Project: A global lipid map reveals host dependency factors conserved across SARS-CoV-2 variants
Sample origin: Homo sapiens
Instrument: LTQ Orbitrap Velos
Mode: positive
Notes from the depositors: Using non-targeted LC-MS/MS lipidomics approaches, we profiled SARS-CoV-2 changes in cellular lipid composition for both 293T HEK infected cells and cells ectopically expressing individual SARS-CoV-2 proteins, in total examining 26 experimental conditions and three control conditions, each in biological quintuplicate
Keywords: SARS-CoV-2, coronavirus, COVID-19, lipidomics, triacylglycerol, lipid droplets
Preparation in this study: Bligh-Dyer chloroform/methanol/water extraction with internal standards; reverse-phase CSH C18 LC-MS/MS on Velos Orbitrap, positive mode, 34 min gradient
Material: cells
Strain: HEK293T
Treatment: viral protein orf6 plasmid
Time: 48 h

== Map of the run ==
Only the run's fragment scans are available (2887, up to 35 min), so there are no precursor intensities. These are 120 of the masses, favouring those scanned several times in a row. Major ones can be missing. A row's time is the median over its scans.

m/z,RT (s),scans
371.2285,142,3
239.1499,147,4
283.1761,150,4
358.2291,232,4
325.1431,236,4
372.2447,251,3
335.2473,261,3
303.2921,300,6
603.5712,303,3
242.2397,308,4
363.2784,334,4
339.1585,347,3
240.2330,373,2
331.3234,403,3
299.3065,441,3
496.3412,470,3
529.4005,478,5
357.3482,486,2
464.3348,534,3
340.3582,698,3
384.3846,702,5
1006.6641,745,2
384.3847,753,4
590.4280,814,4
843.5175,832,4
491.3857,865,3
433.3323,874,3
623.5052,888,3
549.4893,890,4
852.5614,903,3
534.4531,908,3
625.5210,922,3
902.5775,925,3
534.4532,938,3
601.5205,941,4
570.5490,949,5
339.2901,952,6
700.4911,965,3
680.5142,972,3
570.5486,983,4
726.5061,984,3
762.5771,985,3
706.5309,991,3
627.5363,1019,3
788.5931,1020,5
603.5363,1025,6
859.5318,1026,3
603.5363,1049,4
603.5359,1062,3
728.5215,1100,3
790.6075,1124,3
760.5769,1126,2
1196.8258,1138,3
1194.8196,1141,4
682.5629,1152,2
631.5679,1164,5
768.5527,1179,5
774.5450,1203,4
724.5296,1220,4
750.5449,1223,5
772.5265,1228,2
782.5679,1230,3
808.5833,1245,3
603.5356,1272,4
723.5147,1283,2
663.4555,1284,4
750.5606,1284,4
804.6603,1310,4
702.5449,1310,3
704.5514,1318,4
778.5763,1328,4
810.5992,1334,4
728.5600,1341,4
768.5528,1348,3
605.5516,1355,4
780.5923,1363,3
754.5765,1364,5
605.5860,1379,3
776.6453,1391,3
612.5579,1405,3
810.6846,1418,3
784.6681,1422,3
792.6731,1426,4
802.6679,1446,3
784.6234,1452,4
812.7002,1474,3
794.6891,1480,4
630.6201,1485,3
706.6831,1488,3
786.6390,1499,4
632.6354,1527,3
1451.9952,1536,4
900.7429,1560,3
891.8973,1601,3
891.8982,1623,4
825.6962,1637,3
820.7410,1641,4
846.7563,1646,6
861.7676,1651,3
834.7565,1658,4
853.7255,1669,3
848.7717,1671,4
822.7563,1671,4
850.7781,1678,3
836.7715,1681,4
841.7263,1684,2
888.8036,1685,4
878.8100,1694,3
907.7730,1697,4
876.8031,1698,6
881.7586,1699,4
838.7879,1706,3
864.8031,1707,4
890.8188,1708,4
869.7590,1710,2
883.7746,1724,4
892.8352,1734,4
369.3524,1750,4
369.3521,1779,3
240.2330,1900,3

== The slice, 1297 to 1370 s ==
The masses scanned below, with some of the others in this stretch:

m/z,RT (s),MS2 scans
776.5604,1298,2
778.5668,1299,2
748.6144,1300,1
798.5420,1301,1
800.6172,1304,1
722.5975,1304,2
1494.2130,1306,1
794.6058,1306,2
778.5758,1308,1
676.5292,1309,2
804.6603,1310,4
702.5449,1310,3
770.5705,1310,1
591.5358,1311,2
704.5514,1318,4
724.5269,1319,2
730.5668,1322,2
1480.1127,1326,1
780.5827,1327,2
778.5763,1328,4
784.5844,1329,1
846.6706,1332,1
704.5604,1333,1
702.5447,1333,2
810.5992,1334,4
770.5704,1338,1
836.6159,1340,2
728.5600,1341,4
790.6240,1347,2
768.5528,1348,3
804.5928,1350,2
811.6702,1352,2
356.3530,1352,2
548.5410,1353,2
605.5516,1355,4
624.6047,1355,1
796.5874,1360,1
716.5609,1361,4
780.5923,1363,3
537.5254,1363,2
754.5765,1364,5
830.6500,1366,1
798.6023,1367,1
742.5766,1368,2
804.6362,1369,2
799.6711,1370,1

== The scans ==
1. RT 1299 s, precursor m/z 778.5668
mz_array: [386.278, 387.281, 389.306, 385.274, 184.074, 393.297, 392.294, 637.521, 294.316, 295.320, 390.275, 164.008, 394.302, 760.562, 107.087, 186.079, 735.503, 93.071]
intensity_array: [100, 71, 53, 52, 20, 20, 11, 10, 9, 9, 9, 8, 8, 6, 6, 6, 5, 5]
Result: Low-mass fragments fit 93.071 C7H9+. No confident formula. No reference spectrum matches.

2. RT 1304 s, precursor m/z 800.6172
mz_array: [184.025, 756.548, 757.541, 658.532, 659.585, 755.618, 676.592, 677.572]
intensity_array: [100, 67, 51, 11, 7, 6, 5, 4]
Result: Ion formula probably C45H87NO8P+. This scan alone may not settle the call.

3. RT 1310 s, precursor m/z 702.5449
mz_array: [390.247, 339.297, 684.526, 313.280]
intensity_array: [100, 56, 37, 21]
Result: Ion formula probably C39H77NO7P+. This scan alone may not settle the call.

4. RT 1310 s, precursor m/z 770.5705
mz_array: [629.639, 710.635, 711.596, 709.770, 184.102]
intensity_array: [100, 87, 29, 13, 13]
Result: Ion formula probably C43H81NO8P+. Much of the strong signal is not assigned to this ion.

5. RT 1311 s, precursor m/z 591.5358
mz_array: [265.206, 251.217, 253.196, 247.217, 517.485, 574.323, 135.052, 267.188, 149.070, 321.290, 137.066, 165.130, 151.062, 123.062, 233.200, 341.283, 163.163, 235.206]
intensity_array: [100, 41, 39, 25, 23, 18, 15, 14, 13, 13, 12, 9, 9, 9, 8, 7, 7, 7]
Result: Ion formula probably C38H71O4+. This scan alone may not settle the call. Much of the strong signal is not assigned to this ion.

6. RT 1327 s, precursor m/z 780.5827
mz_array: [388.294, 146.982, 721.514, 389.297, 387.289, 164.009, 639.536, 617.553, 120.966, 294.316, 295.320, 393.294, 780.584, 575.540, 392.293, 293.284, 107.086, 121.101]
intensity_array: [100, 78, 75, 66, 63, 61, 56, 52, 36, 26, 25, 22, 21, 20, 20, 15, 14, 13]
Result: Low-mass fragments fit 121.101 C9H13+, 107.086 C8H11+. No confident formula. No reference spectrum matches.

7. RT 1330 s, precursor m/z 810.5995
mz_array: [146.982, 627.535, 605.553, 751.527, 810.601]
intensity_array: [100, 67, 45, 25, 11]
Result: Composition C44H86NNaO8P+; not identified further. This scan alone may not settle the call. Confidence 0.92.
Annotated peaks: 810.601 = C44H86NNaO8P+ (precursor); 751.527 = C41H77NaO8P+ loss of C3H9N; 605.553 = C39H73O4+; 146.982 = C2H5NaO4P+

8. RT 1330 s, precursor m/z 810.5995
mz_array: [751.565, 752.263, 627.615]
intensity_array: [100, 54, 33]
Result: Composition C44H86NNaO8P+; not identified further. This scan alone may not settle the call. Confidence 0.92.

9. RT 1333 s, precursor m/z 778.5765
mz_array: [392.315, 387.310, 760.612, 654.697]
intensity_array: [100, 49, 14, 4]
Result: Composition C45H81NO7P+; not identified further. This scan alone may not settle the call.

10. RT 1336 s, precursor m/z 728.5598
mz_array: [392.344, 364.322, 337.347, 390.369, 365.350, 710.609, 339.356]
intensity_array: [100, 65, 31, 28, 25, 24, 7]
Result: Ion formula probably C41H79NO7P+. Confidence 0.74. Likely class: Glycerophospholipids. This scan alone may not settle the call.
Annotated peaks: 364.322 = C23H42NO2+; 337.347 = C23H45O+

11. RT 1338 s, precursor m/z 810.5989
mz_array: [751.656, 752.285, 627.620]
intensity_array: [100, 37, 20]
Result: Ion formula probably C44H86NNaO8P+. This scan alone may not settle the call. Much of the strong signal is not assigned to this ion.

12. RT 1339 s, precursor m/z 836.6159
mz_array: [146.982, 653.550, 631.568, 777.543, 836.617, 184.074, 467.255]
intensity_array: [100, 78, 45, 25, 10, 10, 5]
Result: C46H88NNaO8P+; most likely C46H88NO8P as [M+Na]+. No structure assigned. Confidence 0.82. Likely class: Glycerophospholipids. This scan alone may not settle the call.
Annotated peaks: 836.617 = C46H88NNaO8P+ (precursor); 777.543 = C43H79NaO8P+ loss of C3H9N; 631.568 = C41H75O4+; 467.255 = C23H41NaO6P+; 146.982 = C2H5NaO4P+

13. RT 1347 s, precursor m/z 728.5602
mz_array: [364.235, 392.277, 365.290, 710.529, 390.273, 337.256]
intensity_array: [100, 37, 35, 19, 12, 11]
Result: Ion formula probably C41H79NO7P+.

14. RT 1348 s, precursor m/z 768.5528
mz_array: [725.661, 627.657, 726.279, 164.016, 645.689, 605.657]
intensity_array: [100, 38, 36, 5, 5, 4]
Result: Composition C41H80NNaO8P+; not identified further. This scan alone may not settle the call. Much of the strong signal is not assigned to this ion.

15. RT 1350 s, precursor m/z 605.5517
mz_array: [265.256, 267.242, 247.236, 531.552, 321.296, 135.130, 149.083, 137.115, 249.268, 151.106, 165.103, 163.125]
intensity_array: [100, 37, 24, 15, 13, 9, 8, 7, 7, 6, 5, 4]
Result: Ion formula probably C39H73O4+. Much of the strong signal is not assigned to this ion.

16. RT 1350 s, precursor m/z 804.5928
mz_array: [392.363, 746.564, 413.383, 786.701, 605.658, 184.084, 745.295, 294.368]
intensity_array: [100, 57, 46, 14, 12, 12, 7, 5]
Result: Ion formula probably C47H83NO7P+. This scan alone may not settle the call.

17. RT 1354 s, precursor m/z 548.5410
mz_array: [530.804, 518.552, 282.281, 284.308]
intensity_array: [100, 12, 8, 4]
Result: Composition C36H70NO2+; not identified further. This scan alone may not settle the call. Much of the strong signal is not assigned to this ion.

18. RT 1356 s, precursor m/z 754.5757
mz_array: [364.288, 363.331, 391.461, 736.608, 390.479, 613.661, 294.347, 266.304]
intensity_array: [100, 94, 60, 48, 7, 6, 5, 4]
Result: Ion formula probably C43H81NO7P+. This scan alone may not settle the call. Much of the strong signal is not assigned to this ion.

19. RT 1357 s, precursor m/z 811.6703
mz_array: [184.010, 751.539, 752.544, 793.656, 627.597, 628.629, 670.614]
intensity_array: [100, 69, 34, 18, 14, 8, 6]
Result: Ion formula probably C47H92N2O6P+. This scan alone may not settle the call.

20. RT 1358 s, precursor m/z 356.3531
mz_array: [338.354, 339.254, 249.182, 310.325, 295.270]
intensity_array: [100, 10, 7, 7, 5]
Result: Composition C22H46NO2+; not identified further. Much of the strong signal is not assigned to this ion.

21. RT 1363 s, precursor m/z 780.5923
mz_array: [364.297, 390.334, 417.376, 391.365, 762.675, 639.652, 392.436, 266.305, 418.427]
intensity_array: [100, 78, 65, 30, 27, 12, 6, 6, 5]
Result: Ion formula probably C45H83NO7P+. Confidence 0.79. Likely class: Glycerophospholipids. This scan alone may not settle the call.
Annotated peaks: 417.376 = C28H49O2+; 364.297 = C19H43NO3P+

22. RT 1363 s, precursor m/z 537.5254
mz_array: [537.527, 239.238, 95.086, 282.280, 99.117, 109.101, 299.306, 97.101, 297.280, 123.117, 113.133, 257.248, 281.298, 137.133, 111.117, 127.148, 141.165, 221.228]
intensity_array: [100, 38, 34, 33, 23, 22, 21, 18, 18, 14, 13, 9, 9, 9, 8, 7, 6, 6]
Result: Low-mass fragments fit 141.165 C10H21+, 137.133 C10H17+, 127.148 C9H19+, 123.117 C9H15+, 113.133 C8H17+, 111.117 C8H15+, 109.101 C8H13+, 99.117 C7H15+, 97.101 C7H13+, 95.086 C7H11+. No confident formula. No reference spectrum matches.

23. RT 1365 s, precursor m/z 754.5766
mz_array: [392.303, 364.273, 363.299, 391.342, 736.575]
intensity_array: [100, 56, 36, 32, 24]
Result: Ion formula probably C43H81NO7P+. This scan alone may not settle the call.

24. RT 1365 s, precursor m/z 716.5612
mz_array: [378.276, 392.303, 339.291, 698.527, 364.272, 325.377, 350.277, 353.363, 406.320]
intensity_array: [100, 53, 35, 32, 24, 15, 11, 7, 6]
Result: Ion formula probably C40H79NO7P+.

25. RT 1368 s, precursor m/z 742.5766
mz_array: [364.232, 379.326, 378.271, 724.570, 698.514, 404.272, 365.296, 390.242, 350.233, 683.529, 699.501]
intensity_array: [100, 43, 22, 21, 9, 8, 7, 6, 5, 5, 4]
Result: Ion formula probably C42H81NO7P+. Confidence 0.79. Likely class: Glycerophospholipids.
Annotated peaks: 698.514 = C39H73NO7P+ loss of C3H8; 390.242 = C19H37NO5P+; 379.326 = C27H41N+•; 350.233 = C20H32NO4+

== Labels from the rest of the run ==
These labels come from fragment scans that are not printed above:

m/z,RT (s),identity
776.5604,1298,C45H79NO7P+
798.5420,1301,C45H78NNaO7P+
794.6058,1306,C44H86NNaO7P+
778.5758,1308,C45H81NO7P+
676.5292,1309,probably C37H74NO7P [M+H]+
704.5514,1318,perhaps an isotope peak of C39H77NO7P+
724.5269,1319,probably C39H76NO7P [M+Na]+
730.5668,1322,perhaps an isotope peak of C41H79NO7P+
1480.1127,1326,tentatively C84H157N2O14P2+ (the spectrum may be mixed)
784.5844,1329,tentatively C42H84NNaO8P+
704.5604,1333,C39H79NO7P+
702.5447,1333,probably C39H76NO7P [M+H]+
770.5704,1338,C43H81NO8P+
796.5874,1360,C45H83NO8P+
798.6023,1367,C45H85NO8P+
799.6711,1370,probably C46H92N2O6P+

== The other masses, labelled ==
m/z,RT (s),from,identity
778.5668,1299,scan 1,unlabelled
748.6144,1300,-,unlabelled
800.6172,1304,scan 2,tentatively C45H87NO8P+
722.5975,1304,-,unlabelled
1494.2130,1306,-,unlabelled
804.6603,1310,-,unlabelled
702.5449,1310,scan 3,tentatively C39H77NO7P+
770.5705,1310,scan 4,tentatively C43H81NO8P+ (the spectrum may be mixed)
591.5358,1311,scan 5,tentatively C38H71O4+ (the spectrum may be mixed)
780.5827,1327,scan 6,unlabelled
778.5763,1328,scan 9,probably C45H81NO7P+
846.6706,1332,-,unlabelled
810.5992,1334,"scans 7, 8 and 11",probably C44H86NNaO8P+
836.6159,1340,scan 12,probably C46H88NO8P [M+Na]+
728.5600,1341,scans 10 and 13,tentatively C41H79NO7P+
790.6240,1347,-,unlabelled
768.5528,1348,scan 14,probably C41H80NNaO8P+ (the spectrum may be mixed)
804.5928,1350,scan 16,tentatively C47H83NO7P+
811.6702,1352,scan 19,tentatively C47H92N2O6P+
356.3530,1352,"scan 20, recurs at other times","probably C22H46NO2+ (the spectrum may be mixed) (perhaps background, or a peak's tail)"
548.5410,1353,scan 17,probably C36H70NO2+ (the spectrum may be mixed)
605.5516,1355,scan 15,tentatively C39H73O4+ (the spectrum may be mixed)
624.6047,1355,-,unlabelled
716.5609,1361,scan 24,tentatively C40H79NO7P+
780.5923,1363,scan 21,tentatively C45H83NO7P+
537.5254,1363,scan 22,unlabelled
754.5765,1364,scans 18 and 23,tentatively C43H81NO7P+ (the spectrum may be mixed)
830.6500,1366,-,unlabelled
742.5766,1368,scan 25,tentatively C42H81NO7P+
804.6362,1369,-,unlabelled